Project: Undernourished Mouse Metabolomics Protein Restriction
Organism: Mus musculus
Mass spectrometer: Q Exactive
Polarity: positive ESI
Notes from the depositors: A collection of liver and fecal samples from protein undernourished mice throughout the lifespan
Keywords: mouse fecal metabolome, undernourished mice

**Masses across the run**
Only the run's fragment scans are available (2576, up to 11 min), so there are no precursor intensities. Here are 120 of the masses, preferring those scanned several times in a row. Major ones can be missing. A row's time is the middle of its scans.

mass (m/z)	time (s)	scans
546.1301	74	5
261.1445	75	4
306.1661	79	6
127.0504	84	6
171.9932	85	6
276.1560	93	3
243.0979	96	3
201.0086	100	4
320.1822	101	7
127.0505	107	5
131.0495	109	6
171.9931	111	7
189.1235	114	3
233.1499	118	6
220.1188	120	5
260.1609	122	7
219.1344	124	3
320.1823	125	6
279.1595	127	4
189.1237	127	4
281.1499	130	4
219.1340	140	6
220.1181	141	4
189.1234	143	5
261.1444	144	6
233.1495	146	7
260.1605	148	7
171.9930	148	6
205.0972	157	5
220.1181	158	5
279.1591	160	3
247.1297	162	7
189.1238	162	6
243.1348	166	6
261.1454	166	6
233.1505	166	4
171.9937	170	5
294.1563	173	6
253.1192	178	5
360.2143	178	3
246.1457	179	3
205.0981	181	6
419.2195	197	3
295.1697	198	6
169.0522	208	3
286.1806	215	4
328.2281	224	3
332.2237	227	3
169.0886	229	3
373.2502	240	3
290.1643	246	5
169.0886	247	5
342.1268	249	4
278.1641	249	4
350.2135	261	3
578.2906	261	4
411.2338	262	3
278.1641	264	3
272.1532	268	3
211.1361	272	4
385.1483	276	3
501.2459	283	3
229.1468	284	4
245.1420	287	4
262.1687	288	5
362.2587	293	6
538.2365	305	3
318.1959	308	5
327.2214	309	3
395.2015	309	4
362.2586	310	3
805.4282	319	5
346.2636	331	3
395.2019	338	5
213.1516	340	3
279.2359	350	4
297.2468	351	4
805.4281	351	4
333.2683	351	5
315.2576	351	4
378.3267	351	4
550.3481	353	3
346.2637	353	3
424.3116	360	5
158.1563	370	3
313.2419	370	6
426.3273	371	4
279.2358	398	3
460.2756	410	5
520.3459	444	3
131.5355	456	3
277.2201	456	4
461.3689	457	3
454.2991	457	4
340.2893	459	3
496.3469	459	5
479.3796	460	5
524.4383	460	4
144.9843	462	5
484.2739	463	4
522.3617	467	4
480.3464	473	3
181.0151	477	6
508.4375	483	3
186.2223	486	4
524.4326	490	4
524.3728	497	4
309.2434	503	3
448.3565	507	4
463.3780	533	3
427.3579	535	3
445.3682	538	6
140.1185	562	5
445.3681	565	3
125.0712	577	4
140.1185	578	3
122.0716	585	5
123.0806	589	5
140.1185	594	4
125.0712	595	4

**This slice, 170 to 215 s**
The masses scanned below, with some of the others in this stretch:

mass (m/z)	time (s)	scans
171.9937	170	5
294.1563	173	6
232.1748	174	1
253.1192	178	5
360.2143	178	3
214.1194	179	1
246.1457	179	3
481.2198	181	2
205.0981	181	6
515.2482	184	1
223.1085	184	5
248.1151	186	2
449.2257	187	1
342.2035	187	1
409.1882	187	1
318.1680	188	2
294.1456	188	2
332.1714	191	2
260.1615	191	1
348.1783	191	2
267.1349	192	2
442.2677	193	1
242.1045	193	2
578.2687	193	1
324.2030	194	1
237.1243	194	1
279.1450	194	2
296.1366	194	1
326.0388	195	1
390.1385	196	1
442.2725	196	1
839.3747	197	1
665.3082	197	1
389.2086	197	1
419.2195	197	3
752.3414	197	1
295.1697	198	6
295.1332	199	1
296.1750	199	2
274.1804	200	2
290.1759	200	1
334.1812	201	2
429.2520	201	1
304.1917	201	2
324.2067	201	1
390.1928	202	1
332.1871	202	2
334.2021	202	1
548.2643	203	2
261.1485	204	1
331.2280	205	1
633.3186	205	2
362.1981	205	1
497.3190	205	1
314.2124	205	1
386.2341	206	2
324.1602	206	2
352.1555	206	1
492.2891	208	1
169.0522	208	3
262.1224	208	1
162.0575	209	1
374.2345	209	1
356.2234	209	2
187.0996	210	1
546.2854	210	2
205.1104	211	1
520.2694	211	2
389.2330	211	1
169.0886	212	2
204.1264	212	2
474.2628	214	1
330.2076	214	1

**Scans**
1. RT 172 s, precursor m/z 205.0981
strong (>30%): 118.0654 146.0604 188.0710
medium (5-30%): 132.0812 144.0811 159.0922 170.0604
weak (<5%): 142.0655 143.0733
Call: [M+H]+, C11H12N2O2, NC(Cc1c[nH]c2ccccc12)C(=O)O, Tryptophan [level 2]. Belongs to Organoheterocyclic compounds > Indoles and derivatives.
Fragment ions: 188.0710 = C11H10NO2+ (loss of NH3); 170.0604 = C11H8NO+ (loss of H2O + NH3); 159.0922 = C10H11N2+ tryptophan immonium; 146.0604 = C9H8NO+ (loss of C2H5NO); 144.0811 = C10H10N+ (loss of CH3NO2); 142.0655 = C10H8N+ (loss of CH5NO2); 132.0812 = C9H10N+ from *Cc1c[nH]c2ccccc12; 118.0654 = C8H8N+ from *c1c[nH]c2ccccc12

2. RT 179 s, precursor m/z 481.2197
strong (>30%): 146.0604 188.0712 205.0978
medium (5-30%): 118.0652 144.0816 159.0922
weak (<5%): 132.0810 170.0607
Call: By mass alone: 144.0816 C10H10N+, 118.0652 C8H8N+. No confident formula. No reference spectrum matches.

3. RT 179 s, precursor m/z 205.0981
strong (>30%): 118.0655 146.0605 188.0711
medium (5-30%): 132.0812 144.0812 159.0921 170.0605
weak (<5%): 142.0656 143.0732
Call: Putatively Tryptophan (C11H12N2O2, [M+H]+): C(N)(Cc1c[nH]c2ccccc12)C(=O)O Isomers are not excluded. Belongs to Organoheterocyclic compounds / Indoles and derivatives.
Fragment ions: 188.0711 = C11H10NO2+ (loss of NH3); 170.0605 = C11H8NO+ (loss of H2O + NH3); 159.0921 = C10H11N2+ tryptophan immonium; 146.0605 = C9H8NO+ (loss of C2H5NO); 144.0812 = C10H10N+ (loss of CH3NO2); 142.0656 = C10H8N+ (loss of CH5NO2); 132.0812 = C9H10N+ from *Cc1c[nH]c2ccccc12; 118.0655 = C8H8N+ from *c1c[nH]c2ccccc12

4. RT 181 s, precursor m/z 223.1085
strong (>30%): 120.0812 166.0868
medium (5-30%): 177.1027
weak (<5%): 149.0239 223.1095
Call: C11H14N2O3, seen as [M+H]+. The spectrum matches Glycyl-L-phenylalanine, NCC(=O)NC(Cc1ccccc1)C(=O)O (MSI level 2). Belongs to Organic acids and derivatives / Carboxylic acids and derivatives.
Fragment ions: 223.1095 = C11H15N2O3+ (precursor); 177.1027 = C10H13N2O+ (loss of CH2O2); 166.0868 = C9H12NO2+ from *NC(Cc1ccccc1)C(=O)O; 120.0812 = C8H10N+ phenylalanine immonium

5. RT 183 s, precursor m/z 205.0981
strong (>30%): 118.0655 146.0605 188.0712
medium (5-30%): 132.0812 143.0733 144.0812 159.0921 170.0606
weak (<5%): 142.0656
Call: Level 2: Tryptophan | C11H12N2O2 | [M+H]+ | NC(Cc1c[nH]c2ccccc12)C(=O)O A positional isomer or stereoisomer could give the same spectrum. Class: Indoles and derivatives.
Fragment ions: 188.0712 = C11H10NO2+ (loss of NH3); 170.0606 = C11H8NO+ (loss of H2O + NH3); 159.0921 = C10H11N2+ tryptophan immonium; 146.0605 = C9H8NO+ (loss of C2H5NO); 144.0812 = C10H10N+ (loss of CH3NO2); 142.0656 = C10H8N+ (loss of CH5NO2); 132.0812 = C9H10N+ from *Cc1c[nH]c2ccccc12; 118.0655 = C8H8N+ from *c1c[nH]c2ccccc12

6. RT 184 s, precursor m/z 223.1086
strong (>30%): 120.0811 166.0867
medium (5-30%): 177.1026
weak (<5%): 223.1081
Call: Level 2: Glycyl-L-phenylalanine | C11H14N2O3 | [M+H]+ | NCC(=O)NC(Cc1ccccc1)C(=O)O. (Carboxylic acids and derivatives).
Fragment ions: 223.1081 = C11H15N2O3+ (precursor); 177.1026 = C10H13N2O+ (loss of CH2O2); 166.0867 = C9H12NO2+ from *NC(Cc1ccccc1)C(=O)O; 120.0811 = C8H10N+ phenylalanine immonium

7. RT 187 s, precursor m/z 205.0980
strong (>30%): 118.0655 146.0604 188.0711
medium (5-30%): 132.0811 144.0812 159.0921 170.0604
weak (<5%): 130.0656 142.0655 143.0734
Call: C11H12N2O2, seen as [M+H]+. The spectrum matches Tryptophan, NC(Cc1c[nH]c2ccccc12)C(=O)O (MSI level 2). Compound class: Organoheterocyclic compounds / Indoles and derivatives.
Fragment ions: 188.0711 = C11H10NO2+ (loss of NH3); 170.0604 = C11H8NO+ (loss of H2O + NH3); 159.0921 = C10H11N2+ tryptophan immonium; 146.0604 = C9H8NO+ (loss of C2H5NO); 144.0812 = C10H10N+ (loss of CH3NO2); 142.0655 = C10H8N+ (loss of CH5NO2); 132.0811 = C9H10N+ from *Cc1c[nH]c2ccccc12; 130.0656 = C9H8N+ indolylmethyl (quinolinium); 118.0655 = C8H8N+ from *c1c[nH]c2ccccc12

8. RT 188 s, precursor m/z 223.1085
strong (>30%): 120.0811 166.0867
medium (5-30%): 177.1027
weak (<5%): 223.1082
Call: Glycyl-phenylalanine, NCC(=O)NC(Cc1ccccc1)C(=O)O or a close isomer (C11H14N2O3, [M+H]+). Likely class: Carboxylic acids and derivatives.
Fragment ions: 223.1082 = C11H15N2O3+ (precursor); 177.1027 = C10H13N2O+ (loss of CH2O2); 166.0867 = C9H12NO2+ (loss of C2H3NO); 120.0811 = C8H10N+

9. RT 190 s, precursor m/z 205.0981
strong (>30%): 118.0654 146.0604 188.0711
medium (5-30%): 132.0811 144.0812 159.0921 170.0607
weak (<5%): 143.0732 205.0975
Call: Putatively Tryptophan (C11H12N2O2, [M+H]+): NC(Cc1c[nH]c2ccccc12)C(=O)O The isomer O=C(O)CNCc1c[nH]c2ccccc12 fits about as well. Belongs to Organoheterocyclic compounds / Indoles and derivatives.
Fragment ions: 205.0975 = C11H13N2O2+ (precursor); 188.0711 = C11H10NO2+ (loss of NH3); 170.0607 = C11H8NO+ (loss of H2O + NH3); 159.0921 = C10H11N2+ (loss of CH2O2); 146.0604 = C9H8NO+ (loss of C2H5NO); 144.0812 = C10H10N+ (loss of CH3NO2); 132.0811 = C9H10N+ (loss of C2H3NO2); 118.0654 = C8H8N+ (loss of C3H5NO2)

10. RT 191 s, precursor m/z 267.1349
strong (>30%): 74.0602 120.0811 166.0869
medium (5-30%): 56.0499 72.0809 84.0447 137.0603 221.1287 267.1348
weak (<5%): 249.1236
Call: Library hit: H-Thr-Phe-OH; C13H18N2O4; [M+H]+; O=C(NC(Cc1ccccc1)C(=O)O)C(N)C(C)O. Compound class: Organic acids and derivatives / Carboxylic acids and derivatives.
Fragment ions: 267.1348 = C13H19N2O4+ (precursor); 249.1236 = C13H17N2O3+ (loss of H2O); 221.1287 = C12H17N2O2+ (loss of CH2O2); 166.0869 = C9H12NO2+ from *NC(Cc1ccccc1)C(=O)O; 137.0603 = C8H9O2+; 120.0811 = C8H10N+ phenylalanine immonium; 84.0447 = C4H6NO+; 74.0602 = C3H8NO+; 72.0809 = C4H10N+; 56.0499 = C3H6N+

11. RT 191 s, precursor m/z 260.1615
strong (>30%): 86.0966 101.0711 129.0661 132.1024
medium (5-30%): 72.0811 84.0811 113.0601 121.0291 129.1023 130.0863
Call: C11H22N3O4+; most likely C11H21N3O4 as [M+H]+. No structure assigned. Likely class: Carboxylic acids and derivatives.
Fragment ions: 132.1024 = C6H14NO2+; 130.0863 = C6H12NO2+; 129.1023 = C6H13N2O+; 129.0661 = C5H9N2O2+; 121.0291 = C7H5O2+; 113.0601 = C6H9O2+; 101.0711 = C4H9N2O+; 86.0966 = C5H12N+; 84.0811 = C5H10N+; 72.0811 = C4H10N+

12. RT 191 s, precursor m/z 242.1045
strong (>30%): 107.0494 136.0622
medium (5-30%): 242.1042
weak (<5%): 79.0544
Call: C12H12N5O+; most likely C12H11N5O as [M+H]+. No structure assigned. Likely class: Imidazopyrimidines.
Fragment ions: 242.1042 = C12H12N5O+ (precursor); 136.0622 = C5H6N5+; 107.0494 = C7H7O+; 79.0544 = C6H7+

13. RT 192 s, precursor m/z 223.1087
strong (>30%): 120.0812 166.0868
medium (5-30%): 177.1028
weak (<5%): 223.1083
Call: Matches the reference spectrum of Glycyl-L-phenylalanine. Formula C11H14N2O3, ion [M+H]+, structure NCC(=O)NC(Cc1ccccc1)C(=O)O. A positional isomer or stereoisomer could give the same spectrum. (Organic acids and derivatives > Carboxylic acids and derivatives).
Fragment ions: 223.1083 = C11H15N2O3+ (precursor); 177.1028 = C10H13N2O+ (loss of CH2O2); 166.0868 = C9H12NO2+ from *NC(Cc1ccccc1)C(=O)O; 120.0812 = C8H10N+ phenylalanine immonium

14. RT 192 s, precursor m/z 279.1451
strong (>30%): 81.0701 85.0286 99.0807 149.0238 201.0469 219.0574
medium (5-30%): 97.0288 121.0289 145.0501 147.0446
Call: C12H23O7+; most likely C12H22O7 as [M+H]+. No structure assigned. Likely class: Organooxygen compounds.
Fragment ions: 149.0238 = C8H5O3+; 147.0446 = C9H7O2+; 145.0501 = C6H9O4+; 121.0289 = C7H5O2+; 99.0807 = C6H11O+; 97.0288 = C5H5O2+; 85.0286 = C4H5O2+; 81.0701 = C6H9+
Ranked candidates for C12H22O7 [M+H]+: OCC1OC(OC2CCC(O)CC2)C(O)C(O)C1O (14%); OCC1OC(OC2CCCCC2O)C(O)C(O)C1O (in silico) (9%); other (77%)

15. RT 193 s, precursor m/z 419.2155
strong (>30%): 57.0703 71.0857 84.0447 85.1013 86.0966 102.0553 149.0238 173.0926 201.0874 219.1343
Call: C17H31N4O8+; most likely C17H30N4O8 as [M+H]+. No structure assigned. Likely class: Polypeptides.
Fragment ions: 219.1343 = C9H19N2O4+; 201.0874 = C8H13N2O4+; 173.0926 = C7H13N2O3+; 149.0238 = C8H5O3+; 102.0553 = C4H8NO2+; 86.0966 = C5H12N+; 85.1013 = C6H13+; 84.0447 = C4H6NO+; 71.0857 = C5H11+; 57.0703 = C4H9+

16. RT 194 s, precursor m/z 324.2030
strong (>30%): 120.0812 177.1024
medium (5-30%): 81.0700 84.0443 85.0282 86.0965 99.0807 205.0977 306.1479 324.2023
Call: By mass alone: 120.0812 C8H10N+, 86.0965 C5H12N+, 85.0282 C4H5O2+, 84.0443 C4H6NO+, 81.0700 C6H9+. Possible markers: 120.0812 (phenylalanine immonium). No confident formula. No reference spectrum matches.

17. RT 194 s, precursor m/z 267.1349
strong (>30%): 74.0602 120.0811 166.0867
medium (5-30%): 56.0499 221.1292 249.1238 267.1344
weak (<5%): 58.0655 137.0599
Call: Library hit: H-Thr-Phe-OH; C13H18N2O4; [M+H]+; CC(O)C(N)C(=O)NC(Cc1ccccc1)C(=O)O. Belongs to Organic acids and derivatives > Carboxylic acids and derivatives.
Fragment ions: 267.1344 = C13H19N2O4+ (precursor); 249.1238 = C13H17N2O3+ (loss of H2O); 221.1292 = C12H17N2O2+ (loss of CH2O2); 166.0867 = C9H12NO2+ from *NC(Cc1ccccc1)C(=O)O; 137.0599 = C8H9O2+; 120.0811 = C8H10N+ phenylalanine immonium; 74.0602 = C3H8NO+; 58.0655 = C3H8N+; 56.0499 = C3H6N+

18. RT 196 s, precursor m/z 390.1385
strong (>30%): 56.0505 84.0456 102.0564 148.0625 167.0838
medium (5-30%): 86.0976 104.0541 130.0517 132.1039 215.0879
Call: By mass alone: 86.0976 C5H12N+, 84.0456 C4H6NO+, 56.0505 C3H6N+. Possible markers: 86.0976 (leucine or isoleucine immonium), 84.0456 (glutamate or glutamine fragment). No confident formula. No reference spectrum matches.

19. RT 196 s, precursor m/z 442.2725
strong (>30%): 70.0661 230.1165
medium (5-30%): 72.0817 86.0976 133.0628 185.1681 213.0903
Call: Best ion formula, uncertain: C25H36N3O4+. This spectrum alone may not be enough to confirm it.
Fragment ions: 230.1165 = C14H16NO2+; 213.0903 = C14H13O2+; 86.0976 = C5H12N+; 72.0817 = C4H10N+; 70.0661 = C4H8N+

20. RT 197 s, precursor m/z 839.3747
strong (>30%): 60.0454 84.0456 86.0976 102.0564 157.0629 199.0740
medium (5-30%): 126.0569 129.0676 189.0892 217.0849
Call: By mass alone: 102.0564 C4H8NO2+, 86.0976 C5H12N+, 84.0456 C4H6NO+, 60.0454 C2H6NO+. Possible markers: 86.0976 (leucine or isoleucine immonium), 84.0456 (glutamate or glutamine fragment). No confident formula. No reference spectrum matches.

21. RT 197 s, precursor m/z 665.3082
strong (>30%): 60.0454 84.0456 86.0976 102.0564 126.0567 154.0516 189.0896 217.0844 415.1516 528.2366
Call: By mass alone: 102.0564 C4H8NO2+, 86.0976 C5H12N+, 84.0456 C4H6NO+, 60.0454 C2H6NO+. Possible markers: 86.0976 (leucine or isoleucine immonium), 84.0456 (glutamate or glutamine fragment). Formula candidates: C34H46N2NaO10+, score 0.13. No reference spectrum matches.

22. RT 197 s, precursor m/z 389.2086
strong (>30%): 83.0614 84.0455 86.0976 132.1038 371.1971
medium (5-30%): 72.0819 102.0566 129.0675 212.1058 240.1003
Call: Losses from the precursor: H2O to 371.1971. By mass alone: 86.0976 C5H12N+, 84.0455 C4H6NO+, 83.0614 C4H7N2+, 72.0819 C4H10N+. Possible markers: 86.0976 (leucine or isoleucine immonium), 84.0455 (glutamate or glutamine fragment). No confident formula. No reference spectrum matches.

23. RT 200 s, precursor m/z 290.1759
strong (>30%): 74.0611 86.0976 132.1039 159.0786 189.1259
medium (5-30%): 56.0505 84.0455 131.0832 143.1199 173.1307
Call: By mass alone: 86.0976 C5H12N+, 84.0455 C4H6NO+, 74.0611 C3H8NO+, 56.0505 C3H6N+. Possible markers: 86.0976 (leucine or isoleucine immonium), 84.0455 (glutamate or glutamine fragment). No confident formula. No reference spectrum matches.

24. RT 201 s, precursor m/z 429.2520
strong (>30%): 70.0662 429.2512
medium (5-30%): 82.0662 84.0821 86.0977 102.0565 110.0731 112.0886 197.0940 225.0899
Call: By mass alone: 86.0977 C5H12N+, 84.0821 C5H10N+, 82.0662 C5H8N+, 70.0662 C4H8N+. Possible markers: 86.0977 (leucine or isoleucine immonium), 70.0662 (proline immonium). No confident formula. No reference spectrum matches.

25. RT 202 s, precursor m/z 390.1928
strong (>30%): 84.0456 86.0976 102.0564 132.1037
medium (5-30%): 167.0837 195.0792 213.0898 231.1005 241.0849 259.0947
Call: By mass alone: 86.0976 C5H12N+, 84.0456 C4H6NO+. Possible markers: 86.0976 (leucine or isoleucine immonium), 84.0456 (glutamate or glutamine fragment). No confident formula. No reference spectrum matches.

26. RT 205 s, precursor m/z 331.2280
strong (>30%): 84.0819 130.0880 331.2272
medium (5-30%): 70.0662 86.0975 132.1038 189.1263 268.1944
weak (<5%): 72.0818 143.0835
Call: By mass alone: 86.0975 C5H12N+, 84.0819 C5H10N+, 70.0662 C4H8N+. Possible markers: 84.0819 (lysine or pipecolate immonium). No confident formula. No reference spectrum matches.

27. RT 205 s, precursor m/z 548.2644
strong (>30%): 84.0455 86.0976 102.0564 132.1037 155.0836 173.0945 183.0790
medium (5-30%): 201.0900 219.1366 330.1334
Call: By mass alone: 102.0564 C4H8NO2+, 86.0976 C5H12N+, 84.0455 C4H6NO+. Possible markers: 86.0976 (leucine or isoleucine immonium), 84.0455 (glutamate or glutamine fragment). Formula candidates: C30H39NNaO7+, score 0.20. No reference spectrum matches.

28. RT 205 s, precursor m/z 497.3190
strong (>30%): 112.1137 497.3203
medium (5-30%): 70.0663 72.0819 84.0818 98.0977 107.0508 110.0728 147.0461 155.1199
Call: By mass alone: 98.0977 C6H12N+, 84.0818 C5H10N+, 72.0819 C4H10N+, 70.0663 C4H8N+. Possible markers: 84.0818 (lysine or pipecolate immonium), 70.0663 (proline immonium). No confident formula. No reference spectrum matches.

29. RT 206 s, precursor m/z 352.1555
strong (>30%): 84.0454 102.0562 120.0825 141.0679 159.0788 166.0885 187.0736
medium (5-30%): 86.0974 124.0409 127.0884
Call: Best ion formula, uncertain: C21H22NO4+. Much of the strong signal is not assigned to this ion.

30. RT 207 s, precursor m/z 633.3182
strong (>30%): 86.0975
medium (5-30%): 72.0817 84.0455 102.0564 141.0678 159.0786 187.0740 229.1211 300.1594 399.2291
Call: By mass alone: 86.0975 C5H12N+, 84.0455 C4H6NO+, 72.0817 C4H10N+. Possible markers: 86.0975 (leucine or isoleucine immonium). No confident formula. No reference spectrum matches.

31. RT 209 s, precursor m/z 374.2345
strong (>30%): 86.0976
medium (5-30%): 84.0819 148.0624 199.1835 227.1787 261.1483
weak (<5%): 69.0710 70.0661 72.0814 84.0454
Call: By mass alone: 86.0976 C5H12N+, 84.0819 C5H10N+. Possible markers: 86.0976 (leucine or isoleucine immonium). No confident formula. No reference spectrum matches.

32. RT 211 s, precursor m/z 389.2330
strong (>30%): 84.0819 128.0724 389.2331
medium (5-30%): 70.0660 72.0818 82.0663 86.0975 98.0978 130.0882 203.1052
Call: By mass alone: 98.0978 C6H12N+, 86.0975 C5H12N+, 84.0819 C5H10N+, 82.0663 C5H8N+, 72.0818 C4H10N+, 70.0660 C4H8N+. Possible markers: 84.0819 (lysine or pipecolate immonium). No confident formula. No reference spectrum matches.

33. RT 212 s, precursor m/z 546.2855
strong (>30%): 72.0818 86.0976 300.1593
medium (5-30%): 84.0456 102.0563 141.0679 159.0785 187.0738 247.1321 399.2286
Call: By mass alone: 102.0563 C4H8NO2+, 86.0976 C5H12N+, 84.0456 C4H6NO+, 72.0818 C4H10N+. Possible markers: 86.0976 (leucine or isoleucine immonium). No confident formula. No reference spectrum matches.

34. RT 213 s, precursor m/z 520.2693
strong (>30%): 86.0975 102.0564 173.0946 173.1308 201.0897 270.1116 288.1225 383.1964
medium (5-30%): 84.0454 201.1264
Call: By mass alone: 102.0564 C4H8NO2+, 86.0975 C5H12N+, 84.0454 C4H6NO+. Possible markers: 86.0975 (leucine or isoleucine immonium), 84.0454 (glutamate or glutamine fragment). No confident formula. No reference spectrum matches.

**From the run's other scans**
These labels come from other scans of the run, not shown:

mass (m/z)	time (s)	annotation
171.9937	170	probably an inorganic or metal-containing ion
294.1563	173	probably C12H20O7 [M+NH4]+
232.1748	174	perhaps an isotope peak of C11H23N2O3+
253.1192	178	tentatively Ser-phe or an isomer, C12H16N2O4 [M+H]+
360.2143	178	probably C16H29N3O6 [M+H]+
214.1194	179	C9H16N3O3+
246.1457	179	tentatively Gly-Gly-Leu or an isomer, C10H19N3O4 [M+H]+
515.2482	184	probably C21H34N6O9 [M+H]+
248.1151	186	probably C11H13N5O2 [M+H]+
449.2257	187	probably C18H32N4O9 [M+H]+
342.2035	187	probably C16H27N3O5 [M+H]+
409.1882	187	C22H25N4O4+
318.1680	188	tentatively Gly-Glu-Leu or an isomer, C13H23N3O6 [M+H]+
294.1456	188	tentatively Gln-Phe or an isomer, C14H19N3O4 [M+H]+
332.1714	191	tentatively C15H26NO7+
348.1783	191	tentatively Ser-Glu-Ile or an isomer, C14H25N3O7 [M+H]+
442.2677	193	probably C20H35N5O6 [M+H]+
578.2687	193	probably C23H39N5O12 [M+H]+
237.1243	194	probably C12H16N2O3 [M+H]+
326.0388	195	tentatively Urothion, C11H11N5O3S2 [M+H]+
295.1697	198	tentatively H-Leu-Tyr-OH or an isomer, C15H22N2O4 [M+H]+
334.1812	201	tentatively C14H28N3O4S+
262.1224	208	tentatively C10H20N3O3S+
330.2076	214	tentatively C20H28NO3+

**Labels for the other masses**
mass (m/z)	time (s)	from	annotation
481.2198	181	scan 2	unknown
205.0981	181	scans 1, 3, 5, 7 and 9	putatively Tryptophan, C11H12N2O2 [M+H]+
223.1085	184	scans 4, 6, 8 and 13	putatively Glycyl-L-phenylalanine, C11H14N2O3 [M+H]+
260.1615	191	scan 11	probably C11H21N3O4 [M+H]+
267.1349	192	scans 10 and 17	putatively H-Thr-Phe-OH, C13H18N2O4 [M+H]+
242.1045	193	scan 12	probably C12H11N5O [M+H]+
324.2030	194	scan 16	unknown
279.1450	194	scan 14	probably C12H22O7 [M+H]+
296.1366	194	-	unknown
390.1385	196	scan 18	unknown
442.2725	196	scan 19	tentatively C25H36N3O4+
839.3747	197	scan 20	unknown
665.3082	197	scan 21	unknown
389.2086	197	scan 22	unknown
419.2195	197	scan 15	probably C17H30N4O8 [M+H]+
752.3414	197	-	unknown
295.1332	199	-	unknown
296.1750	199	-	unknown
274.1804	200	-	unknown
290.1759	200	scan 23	unknown
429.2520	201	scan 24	unknown
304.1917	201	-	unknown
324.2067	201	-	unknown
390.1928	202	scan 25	unknown
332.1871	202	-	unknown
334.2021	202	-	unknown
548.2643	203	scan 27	unknown
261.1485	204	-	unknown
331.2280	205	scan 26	unknown
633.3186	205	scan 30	unknown
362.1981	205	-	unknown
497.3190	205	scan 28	unknown
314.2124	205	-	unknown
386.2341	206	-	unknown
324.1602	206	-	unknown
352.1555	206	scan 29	tentatively C21H22NO4+ (the spectrum may be mixed)
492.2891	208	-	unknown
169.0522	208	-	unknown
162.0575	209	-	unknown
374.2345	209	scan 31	unknown
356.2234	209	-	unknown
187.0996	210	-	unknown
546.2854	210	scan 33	unknown
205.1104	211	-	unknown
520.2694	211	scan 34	unknown
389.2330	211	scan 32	unknown
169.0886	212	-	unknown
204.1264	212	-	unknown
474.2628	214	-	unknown